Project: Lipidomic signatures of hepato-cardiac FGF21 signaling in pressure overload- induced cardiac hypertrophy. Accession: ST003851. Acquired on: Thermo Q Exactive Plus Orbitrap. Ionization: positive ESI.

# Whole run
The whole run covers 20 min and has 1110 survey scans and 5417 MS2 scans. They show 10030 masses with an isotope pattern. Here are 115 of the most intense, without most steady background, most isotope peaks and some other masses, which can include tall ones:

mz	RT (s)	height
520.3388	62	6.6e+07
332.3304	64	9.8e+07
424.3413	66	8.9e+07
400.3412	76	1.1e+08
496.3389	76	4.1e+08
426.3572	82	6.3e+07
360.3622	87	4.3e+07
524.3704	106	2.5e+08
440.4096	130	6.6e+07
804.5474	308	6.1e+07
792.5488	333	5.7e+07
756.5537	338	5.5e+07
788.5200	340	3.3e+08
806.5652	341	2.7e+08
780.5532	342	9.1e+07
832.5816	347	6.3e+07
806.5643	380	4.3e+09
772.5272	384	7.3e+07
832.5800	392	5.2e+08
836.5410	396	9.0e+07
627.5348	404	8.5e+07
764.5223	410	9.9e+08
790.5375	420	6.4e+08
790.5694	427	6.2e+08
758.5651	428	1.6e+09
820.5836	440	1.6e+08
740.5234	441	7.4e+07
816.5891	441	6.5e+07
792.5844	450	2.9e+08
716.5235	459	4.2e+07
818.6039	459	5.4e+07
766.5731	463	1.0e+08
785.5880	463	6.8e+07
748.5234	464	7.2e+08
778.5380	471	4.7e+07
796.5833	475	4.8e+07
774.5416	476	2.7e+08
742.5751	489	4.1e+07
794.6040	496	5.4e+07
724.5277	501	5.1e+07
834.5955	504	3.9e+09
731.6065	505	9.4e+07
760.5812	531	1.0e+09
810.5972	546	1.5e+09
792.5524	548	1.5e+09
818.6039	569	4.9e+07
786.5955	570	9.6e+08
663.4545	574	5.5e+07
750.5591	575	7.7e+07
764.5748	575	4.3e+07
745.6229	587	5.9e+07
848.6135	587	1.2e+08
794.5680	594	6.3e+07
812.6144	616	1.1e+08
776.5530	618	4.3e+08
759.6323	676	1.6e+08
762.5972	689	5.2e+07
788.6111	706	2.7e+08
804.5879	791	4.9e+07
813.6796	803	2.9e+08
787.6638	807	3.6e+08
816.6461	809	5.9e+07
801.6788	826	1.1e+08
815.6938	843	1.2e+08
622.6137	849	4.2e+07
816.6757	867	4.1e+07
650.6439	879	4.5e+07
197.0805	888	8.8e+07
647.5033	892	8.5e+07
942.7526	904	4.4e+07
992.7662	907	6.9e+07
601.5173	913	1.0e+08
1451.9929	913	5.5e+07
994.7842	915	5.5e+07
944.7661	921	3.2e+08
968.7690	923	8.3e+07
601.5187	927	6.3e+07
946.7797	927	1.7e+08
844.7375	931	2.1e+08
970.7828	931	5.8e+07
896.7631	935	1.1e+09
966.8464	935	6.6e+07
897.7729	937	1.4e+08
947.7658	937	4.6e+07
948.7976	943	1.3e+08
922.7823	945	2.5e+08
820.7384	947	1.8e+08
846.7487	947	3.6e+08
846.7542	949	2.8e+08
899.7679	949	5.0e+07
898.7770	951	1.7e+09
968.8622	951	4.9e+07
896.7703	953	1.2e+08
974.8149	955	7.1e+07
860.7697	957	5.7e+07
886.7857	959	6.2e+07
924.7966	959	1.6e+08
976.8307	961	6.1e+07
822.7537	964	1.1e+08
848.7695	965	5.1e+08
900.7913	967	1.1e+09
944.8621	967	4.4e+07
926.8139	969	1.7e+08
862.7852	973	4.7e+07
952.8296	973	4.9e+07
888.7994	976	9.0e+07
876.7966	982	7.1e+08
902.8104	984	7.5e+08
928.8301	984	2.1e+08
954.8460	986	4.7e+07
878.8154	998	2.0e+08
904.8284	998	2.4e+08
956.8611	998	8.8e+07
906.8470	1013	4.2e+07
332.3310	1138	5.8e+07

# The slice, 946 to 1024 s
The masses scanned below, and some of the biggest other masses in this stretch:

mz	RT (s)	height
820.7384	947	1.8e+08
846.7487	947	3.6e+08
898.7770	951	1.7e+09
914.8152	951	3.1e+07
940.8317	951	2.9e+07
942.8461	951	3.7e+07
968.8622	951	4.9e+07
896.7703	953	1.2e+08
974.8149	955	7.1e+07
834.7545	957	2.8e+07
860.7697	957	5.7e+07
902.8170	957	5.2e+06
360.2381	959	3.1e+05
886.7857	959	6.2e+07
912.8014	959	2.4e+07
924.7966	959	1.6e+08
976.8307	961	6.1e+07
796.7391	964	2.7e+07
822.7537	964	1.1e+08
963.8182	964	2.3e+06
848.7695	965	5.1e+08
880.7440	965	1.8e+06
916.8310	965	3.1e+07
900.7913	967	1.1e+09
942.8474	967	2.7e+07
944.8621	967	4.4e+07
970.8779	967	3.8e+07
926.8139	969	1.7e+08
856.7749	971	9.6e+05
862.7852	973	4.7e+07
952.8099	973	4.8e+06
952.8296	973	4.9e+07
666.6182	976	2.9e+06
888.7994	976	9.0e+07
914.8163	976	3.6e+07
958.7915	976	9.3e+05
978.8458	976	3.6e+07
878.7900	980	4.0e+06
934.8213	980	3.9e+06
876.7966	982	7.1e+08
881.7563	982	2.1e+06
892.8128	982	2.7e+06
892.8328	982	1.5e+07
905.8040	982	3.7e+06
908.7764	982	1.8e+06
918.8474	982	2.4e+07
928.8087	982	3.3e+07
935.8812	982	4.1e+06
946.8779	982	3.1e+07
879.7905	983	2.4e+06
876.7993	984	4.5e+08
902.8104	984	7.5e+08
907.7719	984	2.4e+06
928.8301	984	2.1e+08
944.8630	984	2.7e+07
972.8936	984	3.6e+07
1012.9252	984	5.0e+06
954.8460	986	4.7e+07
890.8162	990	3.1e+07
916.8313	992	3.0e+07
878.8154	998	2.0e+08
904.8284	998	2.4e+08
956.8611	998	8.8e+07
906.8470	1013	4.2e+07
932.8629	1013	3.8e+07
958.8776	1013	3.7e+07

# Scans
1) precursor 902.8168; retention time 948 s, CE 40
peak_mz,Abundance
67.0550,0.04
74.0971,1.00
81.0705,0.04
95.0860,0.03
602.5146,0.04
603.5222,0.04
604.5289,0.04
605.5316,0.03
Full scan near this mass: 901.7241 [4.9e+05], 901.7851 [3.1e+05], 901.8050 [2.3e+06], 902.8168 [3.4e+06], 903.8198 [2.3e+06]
The ion is C57H108NO6+. (p = 0.98). Class: Glycerolipids.
Peak formulas, by exact mass: m/z 604.5289 C38H70NO4+ | m/z 67.0550 C5H7+

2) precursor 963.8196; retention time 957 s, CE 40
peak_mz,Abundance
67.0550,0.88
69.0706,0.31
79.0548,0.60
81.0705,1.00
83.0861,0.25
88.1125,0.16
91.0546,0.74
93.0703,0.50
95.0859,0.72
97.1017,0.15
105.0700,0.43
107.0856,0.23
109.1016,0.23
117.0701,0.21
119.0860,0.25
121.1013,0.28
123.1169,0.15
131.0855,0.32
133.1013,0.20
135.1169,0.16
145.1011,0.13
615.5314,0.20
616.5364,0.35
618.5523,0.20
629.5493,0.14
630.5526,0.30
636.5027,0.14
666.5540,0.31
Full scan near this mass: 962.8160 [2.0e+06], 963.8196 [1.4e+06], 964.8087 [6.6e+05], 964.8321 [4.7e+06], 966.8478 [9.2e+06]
Ion formula probably C62H108NO6+.

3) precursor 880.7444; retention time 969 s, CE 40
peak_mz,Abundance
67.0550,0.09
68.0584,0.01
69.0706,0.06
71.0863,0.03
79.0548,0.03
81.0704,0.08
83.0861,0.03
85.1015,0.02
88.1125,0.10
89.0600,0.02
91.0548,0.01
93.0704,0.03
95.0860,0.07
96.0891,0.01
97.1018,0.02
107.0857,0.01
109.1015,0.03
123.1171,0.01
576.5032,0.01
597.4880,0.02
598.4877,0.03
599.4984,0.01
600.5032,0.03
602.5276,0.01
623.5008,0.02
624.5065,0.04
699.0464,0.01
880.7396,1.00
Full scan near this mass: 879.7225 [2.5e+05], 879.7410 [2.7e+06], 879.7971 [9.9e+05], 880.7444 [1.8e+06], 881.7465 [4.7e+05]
The ion is C55H100NaO6+. (p = 0.92) Class: Glycerolipids. What was isolated is the M+1 isotope of that ion.

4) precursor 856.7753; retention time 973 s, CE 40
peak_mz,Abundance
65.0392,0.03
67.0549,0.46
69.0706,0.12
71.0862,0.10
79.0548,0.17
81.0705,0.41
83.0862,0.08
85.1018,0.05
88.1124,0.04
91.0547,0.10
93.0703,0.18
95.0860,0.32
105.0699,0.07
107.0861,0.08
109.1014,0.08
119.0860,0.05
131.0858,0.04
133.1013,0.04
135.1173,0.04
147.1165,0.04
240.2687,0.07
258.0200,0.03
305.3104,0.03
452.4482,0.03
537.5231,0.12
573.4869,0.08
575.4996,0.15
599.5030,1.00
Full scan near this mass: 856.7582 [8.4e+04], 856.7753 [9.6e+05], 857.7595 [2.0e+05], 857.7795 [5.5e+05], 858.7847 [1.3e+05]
Ion formula probably C55H102NO5+. (p = 0.52).
Peak formulas, by exact mass: m/z 599.5030 C39H67O4+ | m/z 573.4869 C37H65O4+ | m/z 537.5231 C35H69O3+ | m/z 240.2687 C16H34N+ | m/z 135.1173 C10H15+ | m/z 131.0858 C10H11+ | m/z 119.0860 C9H11+ | m/z 109.1014 C8H13+ | m/z 107.0861 C8H11+ | m/z 105.0699 C8H9+ | m/z 95.0860 C7H11+ | m/z 93.0703 C7H9+ | m/z 91.0547 C7H7+ | m/z 85.1018 C6H13+ | m/z 83.0862 C6H11+ | m/z 81.0705 C6H9+ | m/z 79.0548 C6H7+ | m/z 71.0862 C5H11+ | m/z 69.0706 C5H9+ | m/z 67.0549 C5H7+

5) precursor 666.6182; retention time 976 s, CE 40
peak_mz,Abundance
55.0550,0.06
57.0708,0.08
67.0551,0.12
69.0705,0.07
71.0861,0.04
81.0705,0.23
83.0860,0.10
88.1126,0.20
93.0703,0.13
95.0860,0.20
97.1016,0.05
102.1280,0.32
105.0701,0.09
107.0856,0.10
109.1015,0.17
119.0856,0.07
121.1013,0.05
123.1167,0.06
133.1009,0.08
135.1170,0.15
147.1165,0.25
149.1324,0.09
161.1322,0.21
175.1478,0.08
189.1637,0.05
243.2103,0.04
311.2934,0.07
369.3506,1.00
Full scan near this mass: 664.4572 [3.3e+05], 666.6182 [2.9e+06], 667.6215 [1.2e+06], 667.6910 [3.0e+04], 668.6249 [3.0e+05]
Ion formula probably C45H80NO2+. (p = 0.88). Class: Steroids and steroid derivatives.
Peak formulas, by exact mass: m/z 369.3506 C27H45+ | m/z 311.2934 C20H39O2+ | m/z 243.2103 C18H27+ | m/z 189.1637 C14H21+ | m/z 175.1478 C13H19+ | m/z 161.1322 C12H17+ | m/z 149.1324 C11H17+ | m/z 147.1165 C11H15+ | m/z 135.1170 C10H15+ | m/z 133.1009 C10H13+ | m/z 123.1167 C9H15+ | m/z 121.1013 C9H13+ | m/z 119.0856 C9H11+ | m/z 109.1015 C8H13+ | m/z 107.0856 C8H11+ | m/z 105.0701 C8H9+ | m/z 97.1016 C7H13+ | m/z 95.0860 C7H11+ | m/z 93.0703 C7H9+ | m/z 83.0860 C6H11+ | m/z 81.0705 C6H9+ | m/z 71.0861 C5H11+ | m/z 69.0705 C5H9+ | m/z 67.0551 C5H7+ | m/z 57.0708 C4H9+ | m/z 55.0550 C4H7+

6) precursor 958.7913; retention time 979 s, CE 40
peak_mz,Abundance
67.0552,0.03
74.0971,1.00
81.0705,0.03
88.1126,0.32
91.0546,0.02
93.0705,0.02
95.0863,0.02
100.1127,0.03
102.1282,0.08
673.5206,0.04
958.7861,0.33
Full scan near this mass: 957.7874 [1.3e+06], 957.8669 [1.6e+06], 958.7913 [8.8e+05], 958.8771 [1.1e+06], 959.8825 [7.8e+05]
Ion formula probably C61H106NaO6+. What was isolated is the M+1 isotope of that ion. The spectrum may be mixed.

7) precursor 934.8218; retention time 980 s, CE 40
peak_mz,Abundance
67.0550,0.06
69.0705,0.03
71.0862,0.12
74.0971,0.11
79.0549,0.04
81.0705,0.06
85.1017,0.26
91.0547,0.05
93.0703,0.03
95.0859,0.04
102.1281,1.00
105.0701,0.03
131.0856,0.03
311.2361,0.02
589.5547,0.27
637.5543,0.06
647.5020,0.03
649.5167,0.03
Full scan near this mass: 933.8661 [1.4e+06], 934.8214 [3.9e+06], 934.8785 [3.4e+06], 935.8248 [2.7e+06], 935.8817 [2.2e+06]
Ion formula probably C61H108NO5+. (p = 0.59) The spectrum may be mixed.
Peak formulas, by exact mass: m/z 637.5543 C43H73O3+ | m/z 589.5547 C39H73O3+ | m/z 95.0859 C7H11+ | m/z 91.0547 C7H7+ | m/z 85.1017 C6H13+ | m/z 81.0705 C6H9+ | m/z 71.0862 C5H11+ | m/z 67.0550 C5H7+

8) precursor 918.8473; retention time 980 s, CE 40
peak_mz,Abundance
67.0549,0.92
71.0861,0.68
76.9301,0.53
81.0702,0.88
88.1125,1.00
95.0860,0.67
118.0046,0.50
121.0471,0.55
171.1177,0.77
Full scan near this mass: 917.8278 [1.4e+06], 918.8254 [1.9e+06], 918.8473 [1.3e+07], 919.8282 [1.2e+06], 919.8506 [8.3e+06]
Ion formula probably C58H112NO6+. (p = 0.88). Class: Glycerolipids.
Peak formulas, by exact mass: m/z 171.1177 C13H15+ | m/z 95.0860 C7H11+ | m/z 81.0702 C6H9+ | m/z 71.0861 C5H11+ | m/z 67.0549 C5H7+

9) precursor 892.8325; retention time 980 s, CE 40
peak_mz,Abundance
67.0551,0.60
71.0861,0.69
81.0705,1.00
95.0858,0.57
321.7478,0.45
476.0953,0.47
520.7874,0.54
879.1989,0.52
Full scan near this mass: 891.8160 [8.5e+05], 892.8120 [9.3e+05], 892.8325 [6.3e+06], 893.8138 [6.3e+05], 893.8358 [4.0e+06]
Ion formula probably C56H110NO6+. (p = 0.69).
Peak formulas, by exact mass: m/z 95.0858 C7H11+ | m/z 81.0705 C6H9+ | m/z 71.0861 C5H11+ | m/z 67.0551 C5H7+

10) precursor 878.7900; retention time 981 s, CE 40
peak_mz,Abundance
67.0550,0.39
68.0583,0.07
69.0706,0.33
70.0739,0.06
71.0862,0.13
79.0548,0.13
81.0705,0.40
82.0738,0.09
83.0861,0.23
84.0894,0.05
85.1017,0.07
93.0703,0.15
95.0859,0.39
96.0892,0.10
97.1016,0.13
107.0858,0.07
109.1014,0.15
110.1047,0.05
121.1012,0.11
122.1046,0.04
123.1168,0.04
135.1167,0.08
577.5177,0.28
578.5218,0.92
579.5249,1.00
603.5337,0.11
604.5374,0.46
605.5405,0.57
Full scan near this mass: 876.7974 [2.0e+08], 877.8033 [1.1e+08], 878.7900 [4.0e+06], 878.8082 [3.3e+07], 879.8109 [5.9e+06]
Small ions: 135.1167 C10H15+, 121.1012 C9H13+, 109.1014 C8H13+, 107.0858 C8H11+, 97.1016 C7H13+, 95.0859 C7H11+, 93.0703 C7H9+, 85.1017 C6H13+, 83.0861 C6H11+, 81.0705 C6H9+, 79.0548 C6H7+, 71.0862 C5H11+, 69.0706 C5H9+, 67.0550 C5H7+. Formula: undetermined. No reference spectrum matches. The spectrum may be mixed.

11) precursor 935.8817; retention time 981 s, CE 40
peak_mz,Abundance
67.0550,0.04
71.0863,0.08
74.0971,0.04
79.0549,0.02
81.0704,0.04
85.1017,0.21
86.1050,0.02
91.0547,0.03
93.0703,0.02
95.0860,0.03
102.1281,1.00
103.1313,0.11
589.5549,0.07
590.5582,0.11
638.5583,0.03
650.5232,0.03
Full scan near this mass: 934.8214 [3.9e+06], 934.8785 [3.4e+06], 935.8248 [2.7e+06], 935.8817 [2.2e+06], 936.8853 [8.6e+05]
Small ions: 102.1281 C6H16N+, 85.1017 C6H13+, 71.0863 C5H11+. Formula: undetermined. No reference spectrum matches. The spectrum may be mixed.

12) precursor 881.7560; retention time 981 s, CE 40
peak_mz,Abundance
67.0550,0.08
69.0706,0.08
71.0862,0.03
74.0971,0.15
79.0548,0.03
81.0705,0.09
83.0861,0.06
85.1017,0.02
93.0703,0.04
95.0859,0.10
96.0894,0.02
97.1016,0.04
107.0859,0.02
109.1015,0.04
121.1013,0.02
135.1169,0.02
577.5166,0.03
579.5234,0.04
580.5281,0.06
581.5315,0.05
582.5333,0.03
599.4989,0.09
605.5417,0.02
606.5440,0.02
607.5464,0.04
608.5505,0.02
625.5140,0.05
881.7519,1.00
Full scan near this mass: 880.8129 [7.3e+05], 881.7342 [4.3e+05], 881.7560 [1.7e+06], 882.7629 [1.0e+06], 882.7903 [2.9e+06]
Small ions: 135.1169 C10H15+, 121.1013 C9H13+, 109.1015 C8H13+, 107.0859 C8H11+, 97.1016 C7H13+, 95.0859 C7H11+, 93.0703 C7H9+, 85.1017 C6H13+, 83.0861 C6H11+, 81.0705 C6H9+, 79.0548 C6H7+, 74.0971 C4H12N+, 71.0862 C5H11+, 69.0706 C5H9+, 67.0550 C5H7+. Formula: undetermined. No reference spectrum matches.

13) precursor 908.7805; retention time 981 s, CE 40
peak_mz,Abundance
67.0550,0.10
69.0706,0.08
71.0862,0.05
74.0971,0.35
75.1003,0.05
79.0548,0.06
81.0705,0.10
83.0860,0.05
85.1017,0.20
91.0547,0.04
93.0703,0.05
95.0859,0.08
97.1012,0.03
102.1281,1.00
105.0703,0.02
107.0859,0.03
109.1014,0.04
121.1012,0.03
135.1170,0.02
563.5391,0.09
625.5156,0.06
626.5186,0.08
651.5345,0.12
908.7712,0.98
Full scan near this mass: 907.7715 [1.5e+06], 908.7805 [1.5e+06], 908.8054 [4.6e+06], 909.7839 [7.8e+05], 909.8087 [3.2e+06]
The ion is C57H104NaO6+. What was isolated is the M+1 isotope of that ion. The spectrum may be mixed.

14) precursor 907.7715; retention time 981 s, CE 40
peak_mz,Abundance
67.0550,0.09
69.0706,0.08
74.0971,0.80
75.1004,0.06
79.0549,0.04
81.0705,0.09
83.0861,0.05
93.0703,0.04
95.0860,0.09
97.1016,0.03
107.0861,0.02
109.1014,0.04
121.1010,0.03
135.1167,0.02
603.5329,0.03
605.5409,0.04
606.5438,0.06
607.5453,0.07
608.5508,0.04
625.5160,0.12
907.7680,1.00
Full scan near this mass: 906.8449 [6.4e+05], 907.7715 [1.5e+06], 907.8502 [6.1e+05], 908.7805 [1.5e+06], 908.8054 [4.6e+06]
Small ions: 109.1014 C8H13+, 95.0860 C7H11+, 93.0703 C7H9+, 83.0861 C6H11+, 81.0705 C6H9+, 79.0549 C6H7+, 74.0971 C4H12N+, 69.0706 C5H9+, 67.0550 C5H7+. Formula: undetermined. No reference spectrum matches.

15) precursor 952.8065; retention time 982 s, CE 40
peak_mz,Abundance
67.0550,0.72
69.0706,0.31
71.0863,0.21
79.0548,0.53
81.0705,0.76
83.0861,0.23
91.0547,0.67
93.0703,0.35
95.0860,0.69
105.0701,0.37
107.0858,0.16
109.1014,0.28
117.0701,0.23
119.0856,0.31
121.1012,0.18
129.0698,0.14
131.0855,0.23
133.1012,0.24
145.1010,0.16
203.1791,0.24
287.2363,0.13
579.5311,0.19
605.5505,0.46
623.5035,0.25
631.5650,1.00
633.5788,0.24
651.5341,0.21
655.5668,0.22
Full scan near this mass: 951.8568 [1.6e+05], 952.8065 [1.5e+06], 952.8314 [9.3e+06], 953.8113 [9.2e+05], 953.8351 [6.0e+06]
Small ions: 145.1010 C11H13+, 133.1012 C10H13+, 131.0855 C10H11+, 129.0698 C10H9+, 121.1012 C9H13+, 119.0856 C9H11+, 117.0701 C9H9+, 109.1014 C8H13+, 107.0858 C8H11+, 105.0701 C8H9+, 95.0860 C7H11+, 93.0703 C7H9+, 91.0547 C7H7+, 83.0861 C6H11+, 81.0705 C6H9+, 79.0548 C6H7+, 71.0863 C5H11+, 69.0706 C5H9+, 67.0550 C5H7+. Commonly read as 91.0547 (benzyl or tropylium), though other structures fit. Formula: undetermined. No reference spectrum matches. The spectrum may be mixed.

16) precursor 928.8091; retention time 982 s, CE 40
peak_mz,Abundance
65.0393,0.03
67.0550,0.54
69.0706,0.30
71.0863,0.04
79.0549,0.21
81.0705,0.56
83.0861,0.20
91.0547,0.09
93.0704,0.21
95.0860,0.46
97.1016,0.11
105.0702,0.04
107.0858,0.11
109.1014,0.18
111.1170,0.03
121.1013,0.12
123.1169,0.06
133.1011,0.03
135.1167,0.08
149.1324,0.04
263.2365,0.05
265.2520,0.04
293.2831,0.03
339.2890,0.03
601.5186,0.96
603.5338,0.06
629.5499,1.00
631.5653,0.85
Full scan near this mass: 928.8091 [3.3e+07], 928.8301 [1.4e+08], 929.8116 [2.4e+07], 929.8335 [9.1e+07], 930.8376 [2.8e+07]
Small ions: 135.1167 C10H15+, 123.1169 C9H15+, 121.1013 C9H13+, 109.1014 C8H13+, 107.0858 C8H11+, 97.1016 C7H13+, 95.0860 C7H11+, 93.0704 C7H9+, 91.0547 C7H7+, 83.0861 C6H11+, 81.0705 C6H9+, 79.0549 C6H7+, 69.0706 C5H9+, 67.0550 C5H7+. Formula: undetermined. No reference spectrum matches. The spectrum may be mixed.

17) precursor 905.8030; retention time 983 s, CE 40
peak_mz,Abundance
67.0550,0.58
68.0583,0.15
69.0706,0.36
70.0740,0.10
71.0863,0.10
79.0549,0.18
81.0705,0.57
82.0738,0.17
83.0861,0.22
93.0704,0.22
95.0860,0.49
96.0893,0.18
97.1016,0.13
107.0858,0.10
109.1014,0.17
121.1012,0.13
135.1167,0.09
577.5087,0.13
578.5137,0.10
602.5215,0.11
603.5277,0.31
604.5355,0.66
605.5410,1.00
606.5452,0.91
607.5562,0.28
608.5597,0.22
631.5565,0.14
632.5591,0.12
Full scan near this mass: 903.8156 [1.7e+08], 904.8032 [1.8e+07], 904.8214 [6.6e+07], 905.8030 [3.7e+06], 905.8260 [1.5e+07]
Small ions: 135.1167 C10H15+, 121.1012 C9H13+, 109.1014 C8H13+, 107.0858 C8H11+, 97.1016 C7H13+, 95.0860 C7H11+, 93.0704 C7H9+, 83.0861 C6H11+, 81.0705 C6H9+, 79.0549 C6H7+, 71.0863 C5H11+, 69.0706 C5H9+, 67.0550 C5H7+. Formula: undetermined. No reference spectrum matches. The spectrum may be mixed.

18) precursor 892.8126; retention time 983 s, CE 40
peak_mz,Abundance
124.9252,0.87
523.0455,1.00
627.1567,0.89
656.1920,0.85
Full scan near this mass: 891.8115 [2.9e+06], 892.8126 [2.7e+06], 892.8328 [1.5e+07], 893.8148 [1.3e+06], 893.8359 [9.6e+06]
The ion is C56H108NO6+. What was isolated is the M+2 isotope of that ion. The spectrum may be mixed.

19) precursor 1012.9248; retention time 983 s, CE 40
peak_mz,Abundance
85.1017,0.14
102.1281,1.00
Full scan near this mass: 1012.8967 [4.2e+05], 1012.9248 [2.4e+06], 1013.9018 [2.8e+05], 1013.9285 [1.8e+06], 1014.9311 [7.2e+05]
Ion formula probably C65H122NO6+. (p = 0.88). Class: Glycerolipids.
Peak formulas, by exact mass: m/z 85.1017 C6H13+

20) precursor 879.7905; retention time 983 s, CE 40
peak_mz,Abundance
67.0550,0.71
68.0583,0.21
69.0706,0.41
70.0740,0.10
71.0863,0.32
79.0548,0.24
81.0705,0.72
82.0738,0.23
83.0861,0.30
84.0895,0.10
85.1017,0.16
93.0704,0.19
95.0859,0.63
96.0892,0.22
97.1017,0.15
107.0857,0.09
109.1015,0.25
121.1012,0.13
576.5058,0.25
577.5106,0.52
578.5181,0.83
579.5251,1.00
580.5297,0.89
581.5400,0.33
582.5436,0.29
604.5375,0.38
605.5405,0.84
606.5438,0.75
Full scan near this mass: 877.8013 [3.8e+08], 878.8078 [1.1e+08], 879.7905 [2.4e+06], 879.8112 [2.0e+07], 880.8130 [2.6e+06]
Small ions: 121.1012 C9H13+, 109.1015 C8H13+, 107.0857 C8H11+, 97.1017 C7H13+, 95.0859 C7H11+, 93.0704 C7H9+, 85.1017 C6H13+, 83.0861 C6H11+, 81.0705 C6H9+, 79.0548 C6H7+, 71.0863 C5H11+, 69.0706 C5H9+, 67.0550 C5H7+. Formula: undetermined. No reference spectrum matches. The spectrum may be mixed.

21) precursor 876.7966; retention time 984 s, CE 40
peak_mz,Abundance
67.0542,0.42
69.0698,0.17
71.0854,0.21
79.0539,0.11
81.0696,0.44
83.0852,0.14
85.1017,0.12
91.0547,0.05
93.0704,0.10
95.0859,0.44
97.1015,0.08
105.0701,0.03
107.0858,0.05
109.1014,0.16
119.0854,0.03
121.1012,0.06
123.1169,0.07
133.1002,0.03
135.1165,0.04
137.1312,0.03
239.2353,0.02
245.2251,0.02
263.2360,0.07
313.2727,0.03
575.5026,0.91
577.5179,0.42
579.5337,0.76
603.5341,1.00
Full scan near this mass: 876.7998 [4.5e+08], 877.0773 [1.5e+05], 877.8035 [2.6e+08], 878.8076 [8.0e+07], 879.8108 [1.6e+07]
Level 3: TG 52:2 | C55H102O6 | [M+NH4]+. Sum composition; the individual chains are not resolved.
Peak formulas, by exact mass: m/z 603.5341 C39H71O4+ | m/z 579.5337 C37H71O4+ | m/z 577.5179 C37H69O4+ | m/z 575.5026 C37H67O4+ | m/z 123.1169 C9H15+ | m/z 121.1012 C9H13+ | m/z 109.1014 C8H13+ | m/z 107.0858 C8H11+ | m/z 97.1015 C7H13+ | m/z 95.0859 C7H11+ | m/z 93.0704 C7H9+ | m/z 91.0547 C7H7+ | m/z 85.1017 C6H13+ | m/z 83.0852 C6H11+ | m/z 81.0696 C6H9+ | m/z 79.0539 C6H7+ | m/z 71.0854 C5H11+ | m/z 69.0698 C5H9+ | m/z 67.0542 C5H7+

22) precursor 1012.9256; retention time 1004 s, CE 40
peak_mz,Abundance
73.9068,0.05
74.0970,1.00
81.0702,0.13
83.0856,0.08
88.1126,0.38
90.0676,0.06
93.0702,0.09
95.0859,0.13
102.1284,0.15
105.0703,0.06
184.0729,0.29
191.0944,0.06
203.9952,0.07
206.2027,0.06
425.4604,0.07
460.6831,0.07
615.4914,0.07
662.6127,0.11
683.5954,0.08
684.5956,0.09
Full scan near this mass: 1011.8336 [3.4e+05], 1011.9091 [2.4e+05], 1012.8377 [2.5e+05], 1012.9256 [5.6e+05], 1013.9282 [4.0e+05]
The ion is C65H122NO6+. (p = 0.92). Class: Glycerolipids.
Peak formulas, by exact mass: m/z 684.5956 C44H78NO4+ | m/z 683.5954 C45H79O4+ | m/z 662.6127 C42H80NO4+ | m/z 105.0703 C8H9+ | m/z 95.0859 C7H11+ | m/z 93.0702 C7H9+ | m/z 83.0856 C6H11+ | m/z 81.0702 C6H9+

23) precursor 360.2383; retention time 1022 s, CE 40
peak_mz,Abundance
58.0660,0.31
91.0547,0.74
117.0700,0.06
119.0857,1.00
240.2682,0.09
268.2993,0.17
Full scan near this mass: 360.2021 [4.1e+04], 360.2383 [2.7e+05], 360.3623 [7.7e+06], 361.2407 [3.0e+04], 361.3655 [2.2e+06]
Candidate ion formulas, none certain: C18H34NO6+ 0.65. Assuming C18H34NO6+: assigned product ions: 119.0857 C9H11+, 117.0700 C9H9+, 91.0547 C7H7+, 58.0660 C3H8N+. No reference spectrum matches. The spectrum may be mixed.

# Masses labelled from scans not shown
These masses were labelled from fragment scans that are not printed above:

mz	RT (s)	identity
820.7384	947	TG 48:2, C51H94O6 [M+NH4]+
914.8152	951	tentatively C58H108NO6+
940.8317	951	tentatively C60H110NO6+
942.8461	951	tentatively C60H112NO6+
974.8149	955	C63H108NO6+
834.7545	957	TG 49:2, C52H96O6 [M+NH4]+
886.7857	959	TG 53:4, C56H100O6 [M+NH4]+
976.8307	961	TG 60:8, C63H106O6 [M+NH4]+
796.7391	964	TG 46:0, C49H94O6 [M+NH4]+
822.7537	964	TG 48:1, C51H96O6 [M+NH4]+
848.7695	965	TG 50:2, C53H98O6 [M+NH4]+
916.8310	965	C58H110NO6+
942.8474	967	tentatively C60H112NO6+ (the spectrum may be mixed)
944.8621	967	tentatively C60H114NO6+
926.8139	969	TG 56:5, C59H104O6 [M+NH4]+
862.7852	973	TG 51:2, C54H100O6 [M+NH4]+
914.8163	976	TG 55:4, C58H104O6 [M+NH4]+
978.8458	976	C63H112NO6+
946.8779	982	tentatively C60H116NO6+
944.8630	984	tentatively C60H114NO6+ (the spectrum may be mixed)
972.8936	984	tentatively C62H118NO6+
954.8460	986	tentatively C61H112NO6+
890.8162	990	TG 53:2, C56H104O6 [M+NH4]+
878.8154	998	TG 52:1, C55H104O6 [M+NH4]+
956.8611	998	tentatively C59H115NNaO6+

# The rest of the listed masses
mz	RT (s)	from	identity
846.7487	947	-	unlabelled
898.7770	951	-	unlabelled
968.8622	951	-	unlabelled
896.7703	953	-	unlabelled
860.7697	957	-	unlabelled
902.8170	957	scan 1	C57H108NO6+
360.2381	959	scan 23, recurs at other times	unlabelled (perhaps background, or a peak's tail)
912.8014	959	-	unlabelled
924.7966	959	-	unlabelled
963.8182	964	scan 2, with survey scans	probably an isotope peak of 962.8159
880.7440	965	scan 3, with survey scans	probably an isotope peak of 879.7409
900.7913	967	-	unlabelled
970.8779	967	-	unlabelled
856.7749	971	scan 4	tentatively C55H102NO5+
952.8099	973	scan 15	unlabelled
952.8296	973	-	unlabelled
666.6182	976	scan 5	tentatively C45H80NO2+
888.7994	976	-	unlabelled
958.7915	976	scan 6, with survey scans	probably an isotope peak of 957.7870
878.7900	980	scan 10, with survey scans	probably an isotope peak of 876.7966
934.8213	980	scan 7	tentatively C61H108NO5+ (the spectrum may be mixed)
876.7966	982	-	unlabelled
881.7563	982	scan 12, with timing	probably [M+Na]+ of the molecule that gives 876.7993 (TG 52:2)
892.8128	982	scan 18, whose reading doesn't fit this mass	unlabelled
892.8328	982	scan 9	tentatively C56H110NO6+
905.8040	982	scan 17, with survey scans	probably an isotope peak of 902.8104
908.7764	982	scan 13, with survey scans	probably an isotope peak of 907.7719
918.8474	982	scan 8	tentatively C58H112NO6+
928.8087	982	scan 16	unlabelled
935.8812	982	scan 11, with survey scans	probably an isotope peak of 934.8788
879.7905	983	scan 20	unlabelled
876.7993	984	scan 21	TG 52:2, C55H102O6 [M+NH4]+
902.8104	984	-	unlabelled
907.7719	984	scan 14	unlabelled
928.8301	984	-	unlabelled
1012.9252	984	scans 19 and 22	tentatively C65H122NO6+
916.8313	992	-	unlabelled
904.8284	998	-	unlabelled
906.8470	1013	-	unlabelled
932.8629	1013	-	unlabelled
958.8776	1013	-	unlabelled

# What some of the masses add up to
- At 984 s, 2 masses probably come from one molecule, TG 52:2 (C55H102O6): 876.7993 [M+NH4]+ and 881.7563 [M+Na]+.